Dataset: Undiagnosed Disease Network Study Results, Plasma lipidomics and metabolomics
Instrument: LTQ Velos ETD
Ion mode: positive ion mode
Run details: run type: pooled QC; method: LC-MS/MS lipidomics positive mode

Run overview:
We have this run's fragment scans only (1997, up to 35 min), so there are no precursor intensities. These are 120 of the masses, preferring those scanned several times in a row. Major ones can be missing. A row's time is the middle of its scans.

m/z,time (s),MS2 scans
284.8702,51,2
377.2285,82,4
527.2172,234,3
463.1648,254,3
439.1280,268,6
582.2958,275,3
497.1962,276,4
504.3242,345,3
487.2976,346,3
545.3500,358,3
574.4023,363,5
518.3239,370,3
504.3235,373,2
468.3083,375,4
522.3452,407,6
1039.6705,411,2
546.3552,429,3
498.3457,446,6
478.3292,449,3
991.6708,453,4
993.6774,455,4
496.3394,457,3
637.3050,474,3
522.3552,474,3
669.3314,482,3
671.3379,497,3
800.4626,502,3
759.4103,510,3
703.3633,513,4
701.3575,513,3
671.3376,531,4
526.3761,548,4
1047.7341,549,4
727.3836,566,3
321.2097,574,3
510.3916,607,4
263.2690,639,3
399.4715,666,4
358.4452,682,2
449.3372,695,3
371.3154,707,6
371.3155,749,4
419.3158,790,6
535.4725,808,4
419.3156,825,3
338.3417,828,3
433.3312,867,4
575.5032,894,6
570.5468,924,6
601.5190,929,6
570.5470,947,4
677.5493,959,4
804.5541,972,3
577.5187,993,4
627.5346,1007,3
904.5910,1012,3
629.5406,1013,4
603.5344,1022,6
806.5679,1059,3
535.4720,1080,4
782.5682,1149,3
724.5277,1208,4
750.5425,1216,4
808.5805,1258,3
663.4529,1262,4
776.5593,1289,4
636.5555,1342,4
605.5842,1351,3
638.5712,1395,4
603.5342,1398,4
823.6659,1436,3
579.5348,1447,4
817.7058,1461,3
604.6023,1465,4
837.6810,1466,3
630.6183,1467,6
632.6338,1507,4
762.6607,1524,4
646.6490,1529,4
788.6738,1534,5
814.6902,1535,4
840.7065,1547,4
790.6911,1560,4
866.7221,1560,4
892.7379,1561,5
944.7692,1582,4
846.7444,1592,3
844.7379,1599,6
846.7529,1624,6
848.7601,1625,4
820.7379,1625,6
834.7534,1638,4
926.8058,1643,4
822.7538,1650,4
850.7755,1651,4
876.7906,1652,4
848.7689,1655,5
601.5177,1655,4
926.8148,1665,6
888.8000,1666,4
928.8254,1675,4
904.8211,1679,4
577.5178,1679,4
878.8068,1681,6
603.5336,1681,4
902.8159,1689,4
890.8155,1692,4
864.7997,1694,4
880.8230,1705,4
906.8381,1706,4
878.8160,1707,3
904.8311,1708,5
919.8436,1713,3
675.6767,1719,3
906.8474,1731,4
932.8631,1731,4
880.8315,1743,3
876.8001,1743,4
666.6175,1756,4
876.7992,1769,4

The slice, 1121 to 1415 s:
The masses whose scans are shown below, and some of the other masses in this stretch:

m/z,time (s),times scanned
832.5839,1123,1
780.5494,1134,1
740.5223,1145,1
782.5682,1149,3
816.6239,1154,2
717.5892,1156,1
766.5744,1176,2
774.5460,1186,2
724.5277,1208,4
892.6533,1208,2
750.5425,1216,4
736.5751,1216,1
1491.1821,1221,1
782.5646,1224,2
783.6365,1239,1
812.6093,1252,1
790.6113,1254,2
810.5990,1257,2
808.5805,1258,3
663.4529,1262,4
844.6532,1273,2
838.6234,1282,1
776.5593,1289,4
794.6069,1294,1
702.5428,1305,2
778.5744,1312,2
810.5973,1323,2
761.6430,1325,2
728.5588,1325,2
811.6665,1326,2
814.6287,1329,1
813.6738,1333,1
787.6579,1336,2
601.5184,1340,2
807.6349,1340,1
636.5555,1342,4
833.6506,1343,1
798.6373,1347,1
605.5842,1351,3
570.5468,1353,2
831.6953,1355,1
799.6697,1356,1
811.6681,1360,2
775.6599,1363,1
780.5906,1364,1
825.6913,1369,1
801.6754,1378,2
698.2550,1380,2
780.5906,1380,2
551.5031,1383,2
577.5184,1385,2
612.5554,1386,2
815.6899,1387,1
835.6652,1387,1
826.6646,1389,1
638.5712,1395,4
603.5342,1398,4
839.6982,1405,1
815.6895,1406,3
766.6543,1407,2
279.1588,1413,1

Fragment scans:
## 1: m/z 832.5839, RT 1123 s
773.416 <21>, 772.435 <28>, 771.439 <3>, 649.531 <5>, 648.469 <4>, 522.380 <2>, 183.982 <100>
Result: Ion formula probably C48H83NO8P+. A better scan would help confirm this. Much of the strong signal is not assigned to this ion.

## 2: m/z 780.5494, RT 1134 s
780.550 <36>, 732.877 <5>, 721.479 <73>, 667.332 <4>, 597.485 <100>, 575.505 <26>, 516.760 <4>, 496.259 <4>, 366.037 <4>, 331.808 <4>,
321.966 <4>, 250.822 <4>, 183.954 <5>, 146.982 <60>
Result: Likely formula C42H80NO8P ([M+Na]+, ion C42H80NNaO8P+). Estimated probability 0.80. Class: Glycerophospholipids.
Fragment ions: 146.982 C2H5NaO4P+ | 575.505 C37H67O4+ | 721.479 C39H71NaO8P+ loss of C3H9N | 780.550 C42H80NNaO8P+ (precursor)

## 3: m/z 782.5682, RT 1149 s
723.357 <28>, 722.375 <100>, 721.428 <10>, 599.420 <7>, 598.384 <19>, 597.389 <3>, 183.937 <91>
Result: Ion formula probably C44H81NO8P+. Much of the strong signal is not assigned to this ion.

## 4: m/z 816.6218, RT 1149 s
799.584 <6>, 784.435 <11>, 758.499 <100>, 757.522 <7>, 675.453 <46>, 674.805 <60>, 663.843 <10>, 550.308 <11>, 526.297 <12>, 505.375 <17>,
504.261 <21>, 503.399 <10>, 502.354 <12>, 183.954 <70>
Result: Ion formula probably C44H87N3O8P+. Another ion of the same compound would help confirm this. Much of the strong signal is not assigned to this ion.

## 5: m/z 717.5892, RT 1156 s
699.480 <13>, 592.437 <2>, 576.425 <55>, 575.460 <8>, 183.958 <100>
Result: Ion formula probably C40H82N2O6P+. A better scan would help confirm this. Much of the strong signal is not assigned to this ion.

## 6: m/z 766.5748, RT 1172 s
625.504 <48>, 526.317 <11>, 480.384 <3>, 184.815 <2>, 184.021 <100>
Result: Ion formula probably C44H81NO7P+. A better scan would help confirm this. Much of the strong signal is not assigned to this ion.

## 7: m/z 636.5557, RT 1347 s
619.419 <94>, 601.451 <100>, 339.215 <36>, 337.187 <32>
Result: Ion formula probably C39H74NO5+. A better scan would help confirm this. Much of the strong signal is not assigned to this ion.

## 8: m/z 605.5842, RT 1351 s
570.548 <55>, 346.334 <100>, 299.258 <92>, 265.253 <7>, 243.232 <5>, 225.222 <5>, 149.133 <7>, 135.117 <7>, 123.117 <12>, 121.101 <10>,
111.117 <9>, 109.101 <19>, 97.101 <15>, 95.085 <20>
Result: Losses from the precursor: H2O + NH3 to 570.548. Fragments with one fitting formula: 149.133 C11H17+, 135.117 C10H15+, 123.117 C9H15+, 121.101 C9H13+, 111.117 C8H15+, 109.101 C8H13+, 97.101 C7H13+, 95.085 C7H11+. No formula scored well. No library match.

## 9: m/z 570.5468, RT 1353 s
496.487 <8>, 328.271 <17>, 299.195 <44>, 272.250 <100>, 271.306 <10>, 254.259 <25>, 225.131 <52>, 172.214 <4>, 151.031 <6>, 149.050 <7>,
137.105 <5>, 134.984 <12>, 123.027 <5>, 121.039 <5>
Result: Ion formula probably C35H72NO4+. A better scan would help confirm this.

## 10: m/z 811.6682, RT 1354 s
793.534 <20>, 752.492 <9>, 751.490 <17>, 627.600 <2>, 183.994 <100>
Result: Tentatively the lipid SM 42:3;O2 (C47H91N2O6P, [M+H]+). A better scan would help confirm this. Estimated probability 0.64.

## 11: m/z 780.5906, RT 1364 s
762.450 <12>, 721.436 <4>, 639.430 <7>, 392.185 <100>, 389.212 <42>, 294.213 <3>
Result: Ion formula probably C45H83NO7P+. A better scan would help confirm this.

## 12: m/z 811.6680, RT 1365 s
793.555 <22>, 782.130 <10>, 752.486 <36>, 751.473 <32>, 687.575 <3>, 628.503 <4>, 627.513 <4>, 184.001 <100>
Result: Probably SM 42:3;O2, C47H91N2O6P, as [M+H]+. A better scan would help confirm this. Estimated probability 0.76.
Fragment ions: 184.001 C3H7NO6P+ | 627.513 C37H72O5P+

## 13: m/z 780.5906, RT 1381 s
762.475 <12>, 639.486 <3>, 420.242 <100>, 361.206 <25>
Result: Tentatively the lipid PE 40:3 (C45H84NO8P, [M+H-H2O]+). A better scan would help confirm this. Estimated probability 0.60.
Fragment ions: 420.242 C24H37O4P+•

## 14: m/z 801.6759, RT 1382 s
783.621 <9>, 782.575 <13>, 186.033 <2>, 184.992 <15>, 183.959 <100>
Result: Ion formula probably C46H92N2O6P+. The selected precursor is its M+2 isotope peak.

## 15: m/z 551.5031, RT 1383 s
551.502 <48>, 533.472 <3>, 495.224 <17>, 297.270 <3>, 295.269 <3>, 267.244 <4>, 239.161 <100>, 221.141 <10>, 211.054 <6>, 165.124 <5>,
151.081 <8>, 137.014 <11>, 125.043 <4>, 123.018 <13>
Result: Ion formula C35H67O4+; adduct and structure open. A better scan would help confirm this. Much of the strong signal is not assigned to this ion.

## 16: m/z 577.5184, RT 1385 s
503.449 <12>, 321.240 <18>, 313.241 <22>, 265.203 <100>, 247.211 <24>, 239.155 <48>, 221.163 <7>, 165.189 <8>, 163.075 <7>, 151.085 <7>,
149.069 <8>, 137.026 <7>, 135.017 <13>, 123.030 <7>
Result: Ion formula C37H69O4+; adduct and structure open. A better scan would help confirm this. Much of the strong signal is not assigned to this ion.

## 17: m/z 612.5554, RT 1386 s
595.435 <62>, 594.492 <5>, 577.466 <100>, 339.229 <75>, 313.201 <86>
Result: Ion formula C37H74NO5+; adduct and structure open. A better scan would help confirm this. Much of the strong signal is not assigned to this ion.

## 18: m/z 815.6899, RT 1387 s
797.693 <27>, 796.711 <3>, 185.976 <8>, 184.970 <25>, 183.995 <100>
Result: Ion formula probably C47H94N2O6P+. The selected precursor is its M+2 isotope peak.

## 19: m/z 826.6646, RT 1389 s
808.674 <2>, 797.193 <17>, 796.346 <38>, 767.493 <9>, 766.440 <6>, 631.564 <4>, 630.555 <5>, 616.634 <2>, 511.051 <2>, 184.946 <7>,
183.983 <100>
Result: Ion formula probably C48H93NO7P+. A better scan would help confirm this. Much of the strong signal is not assigned to this ion.

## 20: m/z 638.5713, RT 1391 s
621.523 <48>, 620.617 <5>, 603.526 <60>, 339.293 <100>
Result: Ion formula C39H76NO5+; adduct and structure open.

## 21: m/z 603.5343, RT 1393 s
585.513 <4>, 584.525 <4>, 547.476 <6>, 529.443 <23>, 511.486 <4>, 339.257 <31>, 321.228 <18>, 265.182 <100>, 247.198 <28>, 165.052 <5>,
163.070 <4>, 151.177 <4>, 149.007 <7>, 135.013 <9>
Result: Ion formula C39H71O4+; adduct and structure open. A better scan would help confirm this.

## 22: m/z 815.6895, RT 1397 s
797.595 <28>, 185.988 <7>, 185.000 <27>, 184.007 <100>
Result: Ion formula probably C47H94N2O6P+. The selected precursor is its M+2 isotope peak. Estimated probability 0.51.

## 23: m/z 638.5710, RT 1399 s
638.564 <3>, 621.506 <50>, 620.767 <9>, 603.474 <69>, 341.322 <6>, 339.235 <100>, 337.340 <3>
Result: Ion formula C39H76NO5+; adduct and structure open. A better scan would help confirm this. Much of the strong signal is not assigned to this ion.

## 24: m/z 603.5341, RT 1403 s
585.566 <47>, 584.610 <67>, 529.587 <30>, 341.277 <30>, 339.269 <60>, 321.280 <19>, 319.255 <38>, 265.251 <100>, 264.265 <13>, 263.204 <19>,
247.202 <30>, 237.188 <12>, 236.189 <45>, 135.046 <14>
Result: Ion formula C39H71O4+; adduct and structure open. A better scan would help confirm this. Much of the strong signal is not assigned to this ion.

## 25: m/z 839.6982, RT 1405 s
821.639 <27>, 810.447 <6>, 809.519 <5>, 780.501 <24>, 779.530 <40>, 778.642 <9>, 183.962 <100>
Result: Ion formula probably C49H96N2O6P+. A better scan would help confirm this. Much of the strong signal is not assigned to this ion.

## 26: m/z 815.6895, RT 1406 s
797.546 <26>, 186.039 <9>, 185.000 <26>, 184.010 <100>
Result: Ion formula probably C47H94N2O6P+. The selected precursor is its M+2 isotope peak.

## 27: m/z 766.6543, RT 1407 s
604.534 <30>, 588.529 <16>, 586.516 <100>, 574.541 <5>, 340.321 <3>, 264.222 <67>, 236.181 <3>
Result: Ion formula C46H88NO7+; adduct and structure open. A better scan would help confirm this.

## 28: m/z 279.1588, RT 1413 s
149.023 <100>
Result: Likely formula C16H22O4 ([M+H]+, ion C16H23O4+). A better scan would help confirm this. Estimated probability 0.75.
Fragment ions: 149.023 C8H5O3+
Chance of each structure for C16H22O4 [M+H]+: 25% Dibutyl phthalate, CCCCOC(=O)c1ccccc1C(=O)OCCCC | 6% Octyl hydrogen phthalate, CCCCCCCCOC(=O)c1ccccc1C(=O)O | 5% Diisobutyl phthalate, CC(C)COC(=O)c1ccccc1C(=O)OCC(C)C | 64% something else

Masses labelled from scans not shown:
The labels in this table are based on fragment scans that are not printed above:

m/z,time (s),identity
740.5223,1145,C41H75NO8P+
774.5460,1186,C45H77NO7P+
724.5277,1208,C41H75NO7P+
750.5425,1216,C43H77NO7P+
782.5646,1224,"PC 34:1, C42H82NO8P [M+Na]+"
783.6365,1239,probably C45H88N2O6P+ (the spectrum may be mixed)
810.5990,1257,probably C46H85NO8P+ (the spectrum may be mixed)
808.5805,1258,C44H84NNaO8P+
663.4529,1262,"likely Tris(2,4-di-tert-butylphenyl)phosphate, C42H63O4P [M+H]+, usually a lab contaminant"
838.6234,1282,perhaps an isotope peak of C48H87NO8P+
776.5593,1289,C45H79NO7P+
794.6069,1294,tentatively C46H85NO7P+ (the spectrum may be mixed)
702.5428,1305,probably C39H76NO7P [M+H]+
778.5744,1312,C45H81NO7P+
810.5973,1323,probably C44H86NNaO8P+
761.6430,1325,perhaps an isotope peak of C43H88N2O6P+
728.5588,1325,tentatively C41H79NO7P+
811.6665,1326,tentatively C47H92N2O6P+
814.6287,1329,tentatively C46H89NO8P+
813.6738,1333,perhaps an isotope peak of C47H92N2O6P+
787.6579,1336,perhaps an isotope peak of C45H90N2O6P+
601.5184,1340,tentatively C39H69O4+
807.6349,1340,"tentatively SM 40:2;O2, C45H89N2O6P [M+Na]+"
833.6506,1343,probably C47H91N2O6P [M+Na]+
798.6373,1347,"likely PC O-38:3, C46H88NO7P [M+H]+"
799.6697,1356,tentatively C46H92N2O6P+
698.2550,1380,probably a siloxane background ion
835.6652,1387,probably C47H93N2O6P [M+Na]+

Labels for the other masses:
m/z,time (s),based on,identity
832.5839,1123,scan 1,tentatively C48H83NO8P+ (the spectrum may be mixed)
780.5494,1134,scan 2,probably C42H80NO8P [M+Na]+
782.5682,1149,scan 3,tentatively C44H81NO8P+ (the spectrum may be mixed)
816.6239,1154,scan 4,tentatively C44H87N3O8P+ (the spectrum may be mixed)
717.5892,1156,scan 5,tentatively C40H82N2O6P+ (the spectrum may be mixed)
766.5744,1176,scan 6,tentatively C44H81NO7P+ (the spectrum may be mixed)
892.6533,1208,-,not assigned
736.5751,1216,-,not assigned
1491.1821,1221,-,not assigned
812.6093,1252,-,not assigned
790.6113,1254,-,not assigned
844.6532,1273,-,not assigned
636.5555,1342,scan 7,tentatively C39H74NO5+ (the spectrum may be mixed)
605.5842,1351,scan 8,not assigned
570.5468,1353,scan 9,tentatively C35H72NO4+
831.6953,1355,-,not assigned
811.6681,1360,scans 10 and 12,"likely SM 42:3;O2, C47H91N2O6P [M+H]+"
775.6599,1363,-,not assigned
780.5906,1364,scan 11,tentatively C45H83NO7P+
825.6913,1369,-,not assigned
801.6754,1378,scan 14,perhaps an isotope peak of C46H92N2O6P+
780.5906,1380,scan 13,"tentatively PE 40:3, C45H84NO8P [M+H-H2O]+"
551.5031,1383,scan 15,probably C35H67O4+ (the spectrum may be mixed)
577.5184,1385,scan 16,probably C37H69O4+ (the spectrum may be mixed)
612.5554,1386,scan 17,probably C37H74NO5+ (the spectrum may be mixed)
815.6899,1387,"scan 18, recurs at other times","perhaps an isotope peak of C47H94N2O6P+ (perhaps background, or a peak's tail)"
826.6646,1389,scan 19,tentatively C48H93NO7P+ (the spectrum may be mixed)
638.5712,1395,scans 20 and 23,probably C39H76NO5+
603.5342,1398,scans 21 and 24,probably C39H71O4+
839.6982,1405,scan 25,tentatively C49H96N2O6P+ (the spectrum may be mixed)
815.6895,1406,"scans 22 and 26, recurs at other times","perhaps an isotope peak of C47H94N2O6P+ (perhaps background, or a peak's tail)"
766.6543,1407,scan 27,probably C46H88NO7+
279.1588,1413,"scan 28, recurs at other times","probably C16H22O4 [M+H]+ (perhaps background, or a peak's tail)"